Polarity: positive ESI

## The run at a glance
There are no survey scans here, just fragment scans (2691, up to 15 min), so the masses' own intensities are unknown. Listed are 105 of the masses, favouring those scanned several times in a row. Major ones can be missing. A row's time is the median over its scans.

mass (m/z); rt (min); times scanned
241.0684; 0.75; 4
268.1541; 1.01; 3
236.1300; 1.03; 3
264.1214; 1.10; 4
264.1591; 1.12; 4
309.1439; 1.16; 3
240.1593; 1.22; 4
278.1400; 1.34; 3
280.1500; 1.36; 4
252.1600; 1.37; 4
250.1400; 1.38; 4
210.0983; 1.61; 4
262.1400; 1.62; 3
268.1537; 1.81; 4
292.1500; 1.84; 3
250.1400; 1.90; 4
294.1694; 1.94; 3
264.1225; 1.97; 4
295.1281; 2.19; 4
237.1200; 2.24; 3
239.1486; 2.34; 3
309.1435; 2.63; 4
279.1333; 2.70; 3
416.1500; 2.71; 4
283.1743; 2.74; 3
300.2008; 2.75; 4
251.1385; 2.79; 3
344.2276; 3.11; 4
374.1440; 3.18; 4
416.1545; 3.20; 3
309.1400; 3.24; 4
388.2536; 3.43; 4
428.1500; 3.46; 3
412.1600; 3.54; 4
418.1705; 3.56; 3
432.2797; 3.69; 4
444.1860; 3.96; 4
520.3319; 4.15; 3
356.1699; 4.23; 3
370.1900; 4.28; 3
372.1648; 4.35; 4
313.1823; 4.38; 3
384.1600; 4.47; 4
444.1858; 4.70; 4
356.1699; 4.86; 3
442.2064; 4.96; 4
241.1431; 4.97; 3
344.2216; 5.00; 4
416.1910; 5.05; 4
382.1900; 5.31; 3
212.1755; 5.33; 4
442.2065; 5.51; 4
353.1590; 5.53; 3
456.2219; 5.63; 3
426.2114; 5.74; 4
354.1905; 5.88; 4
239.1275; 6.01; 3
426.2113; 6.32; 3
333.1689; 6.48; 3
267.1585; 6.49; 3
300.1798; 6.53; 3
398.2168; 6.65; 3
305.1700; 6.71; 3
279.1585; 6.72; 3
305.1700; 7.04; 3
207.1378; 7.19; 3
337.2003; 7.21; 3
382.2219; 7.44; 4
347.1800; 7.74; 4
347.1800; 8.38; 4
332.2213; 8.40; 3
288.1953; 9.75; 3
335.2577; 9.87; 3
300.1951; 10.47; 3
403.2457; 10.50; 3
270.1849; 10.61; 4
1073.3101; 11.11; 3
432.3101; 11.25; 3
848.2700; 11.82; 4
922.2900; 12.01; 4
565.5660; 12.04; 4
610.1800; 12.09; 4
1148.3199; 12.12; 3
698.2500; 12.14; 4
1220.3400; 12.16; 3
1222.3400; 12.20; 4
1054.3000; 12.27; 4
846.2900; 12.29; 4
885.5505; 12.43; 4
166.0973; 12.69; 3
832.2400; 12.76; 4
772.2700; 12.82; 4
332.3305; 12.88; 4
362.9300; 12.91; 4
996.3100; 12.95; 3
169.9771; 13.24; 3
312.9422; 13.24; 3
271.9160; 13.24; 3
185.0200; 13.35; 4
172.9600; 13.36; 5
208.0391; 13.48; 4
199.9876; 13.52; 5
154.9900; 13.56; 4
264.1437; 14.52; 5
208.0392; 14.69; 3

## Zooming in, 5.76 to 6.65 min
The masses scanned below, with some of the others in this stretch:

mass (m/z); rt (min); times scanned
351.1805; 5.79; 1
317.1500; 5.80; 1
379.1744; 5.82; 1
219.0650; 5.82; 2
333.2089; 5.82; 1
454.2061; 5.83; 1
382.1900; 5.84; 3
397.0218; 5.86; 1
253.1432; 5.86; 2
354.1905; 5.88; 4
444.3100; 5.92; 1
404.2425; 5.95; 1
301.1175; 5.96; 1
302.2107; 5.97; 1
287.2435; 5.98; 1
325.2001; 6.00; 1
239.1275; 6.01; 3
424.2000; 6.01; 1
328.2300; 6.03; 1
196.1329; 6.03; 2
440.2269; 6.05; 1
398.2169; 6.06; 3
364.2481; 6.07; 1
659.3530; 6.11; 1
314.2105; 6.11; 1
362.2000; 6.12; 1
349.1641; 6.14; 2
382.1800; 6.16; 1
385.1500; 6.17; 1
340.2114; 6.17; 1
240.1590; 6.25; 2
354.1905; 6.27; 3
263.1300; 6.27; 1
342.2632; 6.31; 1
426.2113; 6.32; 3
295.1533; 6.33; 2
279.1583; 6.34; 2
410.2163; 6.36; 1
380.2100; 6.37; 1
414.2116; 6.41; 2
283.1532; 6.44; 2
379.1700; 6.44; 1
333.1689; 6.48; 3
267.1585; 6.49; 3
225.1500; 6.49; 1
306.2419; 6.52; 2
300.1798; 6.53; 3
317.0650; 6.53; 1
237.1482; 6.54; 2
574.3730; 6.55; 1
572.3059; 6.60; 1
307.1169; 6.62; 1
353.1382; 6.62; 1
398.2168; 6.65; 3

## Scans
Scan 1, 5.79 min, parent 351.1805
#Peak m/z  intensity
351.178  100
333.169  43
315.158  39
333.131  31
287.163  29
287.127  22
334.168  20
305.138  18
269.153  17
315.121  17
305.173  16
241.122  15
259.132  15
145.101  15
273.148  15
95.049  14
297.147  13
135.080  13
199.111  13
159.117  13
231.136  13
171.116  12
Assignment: Likely formula C19H26O6 ([M+H]+, ion C19H27O6+).
Peaks: 95.049 C6H7O+ | 135.080 C9H11O+ | 159.117 C12H15+ | 171.116 C13H15+ | 199.111 C14H15O+ | 241.122 C16H17O2+ | 259.132 C16H19O3+ loss of C3H8O3 | 269.153 C18H21O2+ | 273.148 C17H21O3+ loss of C2H6O3 | 287.127 C17H19O4+ | 287.163 C18H23O3+ loss of CH2O2 + H2O | 297.147 C19H21O3+ loss of 3 H2O | 305.138 C17H21O5+ loss of C2H6O | 305.173 C18H25O4+ loss of CH2O2 | 315.158 C19H23O4+ loss of 2 H2O | 333.169 C19H25O5+ loss of H2O | 351.178 C19H27O6+ (precursor)

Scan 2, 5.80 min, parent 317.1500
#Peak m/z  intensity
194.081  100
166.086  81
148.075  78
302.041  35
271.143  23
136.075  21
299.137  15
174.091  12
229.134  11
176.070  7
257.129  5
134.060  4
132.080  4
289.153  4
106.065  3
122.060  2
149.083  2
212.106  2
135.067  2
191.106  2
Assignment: Likely formula C17H20N2O4 ([M+H]+, ion C17H21N2O4+).
Chance of each structure for C17H20N2O4 [M+H]+: Cc1c(C=O)[nH]c(Cc2[nH]c(C=O)c(C)c2CCC(=O)O)c1C (in silico), p=13% | Cc1c(C=O)[nH]c(Cc2[nH]c(C=O)c(CCC(=O)O)c2C)c1C (in silico), p=3% | not listed, p=84%
Peaks: 132.080 C9H10N+ | 134.060 C8H8NO+ | 136.075 C8H10NO+ | 148.075 C9H10NO+ | 166.086 C9H12NO2+ | 174.091 C11H12NO+ | 176.070 C10H10NO2+ | 194.081 C10H12NO3+ | 229.134 C14H17N2O+ loss of C3H4O3 | 257.129 C15H17N2O2+ loss of C2H4O2 | 271.143 C16H19N2O2+ loss of CH2O2

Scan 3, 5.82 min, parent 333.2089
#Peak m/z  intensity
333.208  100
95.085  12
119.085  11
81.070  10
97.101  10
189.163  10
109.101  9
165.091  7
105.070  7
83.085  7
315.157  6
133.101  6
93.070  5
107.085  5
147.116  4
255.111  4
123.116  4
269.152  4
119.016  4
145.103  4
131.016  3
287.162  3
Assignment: Formula candidates: C17H33O4S+, score 0.88. The first would be C17H32O4S as [M+H]+. If C17H33O4S+: assigned product ions: 189.163 C14H21+, 165.091 C10H13O2+, 147.116 C11H15+, 131.016 C5H7O2S+, 123.116 C9H15+, 119.085 C9H11+, 119.016 C4H7O2S+, 109.101 C8H13+, 107.085 C8H11+, 105.070 C8H9+, 97.101 C7H13+, 95.085 C7H11+, 93.070 C7H9+, 83.085 C6H11+, 81.070 C6H9+.

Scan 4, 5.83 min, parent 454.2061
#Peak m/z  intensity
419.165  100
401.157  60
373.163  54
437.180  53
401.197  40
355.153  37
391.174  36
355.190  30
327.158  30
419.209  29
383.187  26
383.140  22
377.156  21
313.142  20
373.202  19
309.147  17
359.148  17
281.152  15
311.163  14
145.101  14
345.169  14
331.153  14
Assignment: Likely formula C22H28O9 ([M+NH4]+, ion C22H32NO9+).
Peaks: 281.152 C19H21O2+ | 309.147 C20H21O3+ | 311.163 C20H23O3+ | 313.142 C19H21O4+ | 327.158 C20H23O4+ | 331.153 C19H23O5+ | 345.169 C20H25O5+ | 355.153 C21H23O5+ | 359.148 C20H23O6+ | 373.163 C21H25O6+ | 391.174 C21H27O7+ loss of CH5NO2 | 401.157 C22H25O7+ loss of 2 H2O + NH3 | 437.180 C22H29O9+ loss of NH3

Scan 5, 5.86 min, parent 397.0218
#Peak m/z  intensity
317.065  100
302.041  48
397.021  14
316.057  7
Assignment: Composition C16H13O10S+; not identified further. Likely class: Flavonoids.
Peaks: 302.041 C15H10O7+• | 317.065 C16H13O7+ loss of SO3 | 397.021 C16H13O10S+ (precursor)

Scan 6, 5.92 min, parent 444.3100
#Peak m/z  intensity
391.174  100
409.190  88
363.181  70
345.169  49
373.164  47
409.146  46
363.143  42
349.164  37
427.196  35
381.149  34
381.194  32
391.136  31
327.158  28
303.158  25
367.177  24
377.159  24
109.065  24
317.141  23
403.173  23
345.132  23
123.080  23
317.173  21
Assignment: Fragments with one fitting formula: 123.080 C8H11O+, 109.065 C7H9O+.

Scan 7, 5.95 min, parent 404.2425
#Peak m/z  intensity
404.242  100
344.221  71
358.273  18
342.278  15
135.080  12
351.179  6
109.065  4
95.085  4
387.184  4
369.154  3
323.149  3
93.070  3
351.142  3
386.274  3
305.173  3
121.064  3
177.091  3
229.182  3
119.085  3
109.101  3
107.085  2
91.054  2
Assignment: Likely formula C23H33NO5 ([M+H]+, ion C23H34NO5+).
Peaks: 93.070 C7H9+ | 95.085 C7H11+ | 109.065 C7H9O+ | 135.080 C9H11O+ | 344.221 C21H30NO3+ loss of C2H4O2 | 404.242 C23H34NO5+ (precursor)

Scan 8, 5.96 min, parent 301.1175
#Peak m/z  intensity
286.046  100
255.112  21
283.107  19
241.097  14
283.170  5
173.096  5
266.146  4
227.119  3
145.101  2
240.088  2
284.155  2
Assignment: Composition C16H17N2O4+; not identified further. This scan alone may not settle the call.

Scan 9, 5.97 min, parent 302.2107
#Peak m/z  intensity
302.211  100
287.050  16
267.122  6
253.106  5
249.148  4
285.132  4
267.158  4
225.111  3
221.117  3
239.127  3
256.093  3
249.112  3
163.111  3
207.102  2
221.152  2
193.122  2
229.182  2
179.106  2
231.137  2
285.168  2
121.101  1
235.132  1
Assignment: Fragments with one fitting formula: 163.111 C11H15O+.

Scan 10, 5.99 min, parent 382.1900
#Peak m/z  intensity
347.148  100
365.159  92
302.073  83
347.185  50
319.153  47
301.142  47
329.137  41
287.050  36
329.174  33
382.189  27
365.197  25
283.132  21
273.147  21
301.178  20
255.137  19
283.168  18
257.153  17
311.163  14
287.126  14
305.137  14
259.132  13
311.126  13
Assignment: Likely metal adduct ion.

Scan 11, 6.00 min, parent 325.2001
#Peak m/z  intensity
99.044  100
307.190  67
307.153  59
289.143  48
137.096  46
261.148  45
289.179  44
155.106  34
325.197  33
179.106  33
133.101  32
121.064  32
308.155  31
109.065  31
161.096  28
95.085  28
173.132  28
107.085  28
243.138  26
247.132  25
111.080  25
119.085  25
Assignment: Likely formula C18H28O5 ([M+H]+, ion C18H29O5+).
Peaks: 95.085 C7H11+ | 99.044 C5H7O2+ | 107.085 C8H11+ | 109.065 C7H9O+ | 111.080 C7H11O+ | 119.085 C9H11+ | 121.064 C8H9O+ | 137.096 C9H13O+ | 155.106 C9H15O2+ | 161.096 C11H13O+ | 173.132 C13H17+ | 179.106 C11H15O2+ | 243.138 C16H19O2+ | 247.132 C15H19O3+ | 261.148 C16H21O3+ | 289.179 C18H25O3+ loss of 2 H2O | 307.190 C18H27O4+ loss of H2O | 325.197 C18H29O5+ (precursor)

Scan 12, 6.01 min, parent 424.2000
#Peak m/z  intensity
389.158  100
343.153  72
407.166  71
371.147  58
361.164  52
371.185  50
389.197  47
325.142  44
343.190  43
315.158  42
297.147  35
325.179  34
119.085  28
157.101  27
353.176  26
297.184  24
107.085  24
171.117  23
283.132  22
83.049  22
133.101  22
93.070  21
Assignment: Fragments with one fitting formula: 171.117 C13H15+, 157.101 C12H13+, 119.085 C9H11+, 107.085 C8H11+, 93.070 C7H9+, 83.049 C5H7O+.

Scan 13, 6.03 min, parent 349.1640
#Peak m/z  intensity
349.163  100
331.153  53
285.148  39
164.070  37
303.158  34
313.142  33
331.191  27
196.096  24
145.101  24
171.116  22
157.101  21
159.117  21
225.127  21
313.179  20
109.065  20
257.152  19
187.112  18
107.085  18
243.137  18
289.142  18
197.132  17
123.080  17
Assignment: Likely formula C19H24O6 ([M+H]+, ion C19H25O6+).
Peaks: 107.085 C8H11+ | 109.065 C7H9O+ | 123.080 C8H11O+ | 157.101 C12H13+ | 159.117 C12H15+ | 171.116 C13H15+ | 187.112 C13H15O+ | 197.132 C15H17+ | 225.127 C16H17O+ | 243.137 C16H19O2+ | 285.148 C18H21O3+ loss of CH2O2 + H2O | 289.142 C17H21O4+ loss of C2H4O2 | 303.158 C18H23O4+ loss of CH2O2 | 313.142 C19H21O4+ loss of 2 H2O | 331.153 C19H23O5+ loss of H2O | 349.163 C19H25O6+ (precursor)

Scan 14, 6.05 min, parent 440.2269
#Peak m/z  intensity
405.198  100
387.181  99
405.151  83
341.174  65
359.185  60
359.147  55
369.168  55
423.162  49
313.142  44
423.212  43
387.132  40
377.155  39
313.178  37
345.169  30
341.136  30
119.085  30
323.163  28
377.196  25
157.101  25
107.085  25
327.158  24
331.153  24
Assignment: Likely formula C22H30O8 ([M+NH4]+, ion C22H34NO8+).
Peaks: 107.085 C8H11+ | 119.085 C9H11+ | 157.101 C12H13+ | 313.142 C19H21O4+ | 313.178 C20H25O3+ | 323.163 C21H23O3+ | 327.158 C20H23O4+ | 331.153 C19H23O5+ | 341.136 C20H21O5+ | 341.174 C21H25O4+ | 345.169 C20H25O5+ | 359.147 C20H23O6+ | 359.185 C21H27O5+ | 369.168 C22H25O5+ | 377.196 C21H29O6+ loss of CH5NO2 | 387.181 C22H27O6+ loss of 2 H2O + NH3

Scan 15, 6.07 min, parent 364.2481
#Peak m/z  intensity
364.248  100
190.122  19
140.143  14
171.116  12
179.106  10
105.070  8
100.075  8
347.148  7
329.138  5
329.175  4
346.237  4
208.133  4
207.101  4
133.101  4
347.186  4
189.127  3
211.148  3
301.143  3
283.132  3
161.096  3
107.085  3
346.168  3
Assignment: Tentative composition C21H34NO4+.
Peaks: 100.075 C5H10NO+ | 105.070 C8H9+ | 107.085 C8H11+ | 140.143 C9H18N+ | 161.096 C11H13O+ | 171.116 C13H15+ | 179.106 C11H15O2+ | 189.127 C13H17O+ | 190.122 C12H16NO+ | 207.101 C12H15O3+ | 208.133 C12H18NO2+ | 346.237 C21H32NO3+ loss of H2O | 364.248 C21H34NO4+ (precursor)

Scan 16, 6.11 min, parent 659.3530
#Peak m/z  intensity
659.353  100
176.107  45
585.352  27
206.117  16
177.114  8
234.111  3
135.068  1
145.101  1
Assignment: Losses from the precursor: C2H2O3 to 585.352. Formula candidates: C35H51N2O10+, score 0.23.

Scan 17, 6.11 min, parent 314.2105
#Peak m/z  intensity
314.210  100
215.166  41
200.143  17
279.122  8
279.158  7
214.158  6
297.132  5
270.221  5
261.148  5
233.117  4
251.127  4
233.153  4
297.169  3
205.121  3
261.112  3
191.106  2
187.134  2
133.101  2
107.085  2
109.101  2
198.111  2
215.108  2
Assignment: Likely formula C20H27NO2 ([M+H]+, ion C20H28NO2+).
Peaks: 107.085 C8H11+ | 109.101 C8H13+ | 191.106 C12H15O2+ | 200.143 C14H18N+ | 205.121 C13H17O2+ | 214.158 C15H20N+ | 215.166 C15H21N+• | 233.153 C15H21O2+ loss of C5H7N | 270.221 C19H28N+ loss of CO2 | 314.210 C20H28NO2+ (precursor)

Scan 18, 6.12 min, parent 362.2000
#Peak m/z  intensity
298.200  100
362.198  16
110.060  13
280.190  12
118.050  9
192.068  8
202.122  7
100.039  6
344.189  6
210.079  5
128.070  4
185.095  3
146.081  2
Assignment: Fragments with one fitting formula: 118.050 C4H8NO3+, 110.060 C6H8NO+, 100.039 C4H6NO2+. Formula candidates: C17H32NO5S+, score 0.41.

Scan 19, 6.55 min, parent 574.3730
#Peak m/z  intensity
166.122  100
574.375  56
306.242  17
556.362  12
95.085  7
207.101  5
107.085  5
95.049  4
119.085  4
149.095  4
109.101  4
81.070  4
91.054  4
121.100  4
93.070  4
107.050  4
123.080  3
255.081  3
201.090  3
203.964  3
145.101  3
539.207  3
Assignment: Tentative composition C33H52NO7+.
Peaks: 95.049 C6H7O+ | 95.085 C7H11+ | 107.085 C8H11+ | 109.101 C8H13+ | 119.085 C9H11+ | 149.095 C10H13O+ | 166.122 C10H16NO+ | 207.101 C12H15O3+ | 306.242 C19H32NO2+ | 556.362 C33H50NO6+ loss of H2O | 574.375 C33H52NO7+ (precursor)

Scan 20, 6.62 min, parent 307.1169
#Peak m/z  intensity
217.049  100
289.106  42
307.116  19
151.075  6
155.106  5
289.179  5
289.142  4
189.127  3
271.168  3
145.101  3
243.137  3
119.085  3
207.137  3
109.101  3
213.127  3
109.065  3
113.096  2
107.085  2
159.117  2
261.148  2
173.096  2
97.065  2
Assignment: Composition C16H19O6+; not identified further.
Peaks: 151.075 C9H11O2+ | 155.106 C9H15O2+ | 217.049 C12H9O4+ loss of C4H10O2 | 289.106 C16H17O5+ loss of H2O | 307.116 C16H19O6+ (precursor)

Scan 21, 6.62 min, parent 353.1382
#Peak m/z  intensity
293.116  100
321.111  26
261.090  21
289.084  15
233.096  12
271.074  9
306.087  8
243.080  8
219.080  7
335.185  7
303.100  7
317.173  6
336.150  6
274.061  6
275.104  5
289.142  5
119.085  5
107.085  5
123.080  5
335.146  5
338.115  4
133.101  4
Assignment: Composition C21H21O5+; not identified further.
Peaks: 107.085 C8H11+ | 119.085 C9H11+ | 123.080 C8H11O+ | 219.080 C16H11O+ | 233.096 C17H13O+ | 243.080 C18H11O+ | 261.090 C18H13O2+ loss of C3H8O3 | 271.074 C19H11O2+ | 289.084 C19H13O3+ | 293.116 C19H17O3+ loss of C2H4O2 | 303.100 C20H15O3+ | 321.111 C20H17O4+ loss of CH4O

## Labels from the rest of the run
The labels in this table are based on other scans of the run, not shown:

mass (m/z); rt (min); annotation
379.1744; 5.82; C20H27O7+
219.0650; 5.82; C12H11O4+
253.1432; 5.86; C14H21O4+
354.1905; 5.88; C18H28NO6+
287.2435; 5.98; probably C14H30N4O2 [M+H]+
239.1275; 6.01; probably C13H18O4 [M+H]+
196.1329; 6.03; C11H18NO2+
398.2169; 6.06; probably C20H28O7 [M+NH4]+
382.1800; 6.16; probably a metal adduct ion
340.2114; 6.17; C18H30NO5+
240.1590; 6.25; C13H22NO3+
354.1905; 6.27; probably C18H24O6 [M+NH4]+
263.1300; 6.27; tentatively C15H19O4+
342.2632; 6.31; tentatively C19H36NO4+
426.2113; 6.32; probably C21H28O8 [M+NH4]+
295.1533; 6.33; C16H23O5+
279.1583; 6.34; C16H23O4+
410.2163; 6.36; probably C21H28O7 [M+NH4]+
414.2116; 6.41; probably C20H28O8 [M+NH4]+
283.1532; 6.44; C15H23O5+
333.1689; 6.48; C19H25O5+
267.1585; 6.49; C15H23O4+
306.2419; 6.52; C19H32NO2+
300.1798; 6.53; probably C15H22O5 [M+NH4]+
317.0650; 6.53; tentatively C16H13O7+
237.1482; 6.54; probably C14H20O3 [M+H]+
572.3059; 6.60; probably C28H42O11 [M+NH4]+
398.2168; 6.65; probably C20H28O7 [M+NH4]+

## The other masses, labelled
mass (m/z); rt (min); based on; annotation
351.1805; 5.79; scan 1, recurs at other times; probably C19H26O6 [M+H]+ (perhaps background, or a peak's tail)
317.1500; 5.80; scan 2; probably C17H20N2O4 [M+H]+
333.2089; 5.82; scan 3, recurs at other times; unknown (perhaps background, or a peak's tail)
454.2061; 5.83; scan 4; probably C22H28O9 [M+NH4]+
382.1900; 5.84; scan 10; probably a metal adduct ion
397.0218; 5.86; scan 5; C16H13O10S+
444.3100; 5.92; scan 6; unknown
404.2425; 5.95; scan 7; probably C23H33NO5 [M+H]+
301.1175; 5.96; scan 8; probably C16H17N2O4+
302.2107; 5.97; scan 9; unknown
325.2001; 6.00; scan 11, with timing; probably C18H28O5 [M+H]+, though it may just be [M+K]+ of the molecule that gives 287.2435 (C14H30N4O2)
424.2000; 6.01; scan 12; unknown
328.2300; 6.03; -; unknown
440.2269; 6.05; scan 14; probably C22H30O8 [M+NH4]+
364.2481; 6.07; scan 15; tentatively C21H34NO4+
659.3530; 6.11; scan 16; unknown
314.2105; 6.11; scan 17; probably C20H27NO2 [M+H]+
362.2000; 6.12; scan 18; unknown
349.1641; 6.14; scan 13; probably C19H24O6 [M+H]+
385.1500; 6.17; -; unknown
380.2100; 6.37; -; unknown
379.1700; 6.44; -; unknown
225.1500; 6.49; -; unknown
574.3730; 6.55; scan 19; tentatively C33H52NO7+
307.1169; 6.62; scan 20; C16H19O6+
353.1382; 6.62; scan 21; C21H21O5+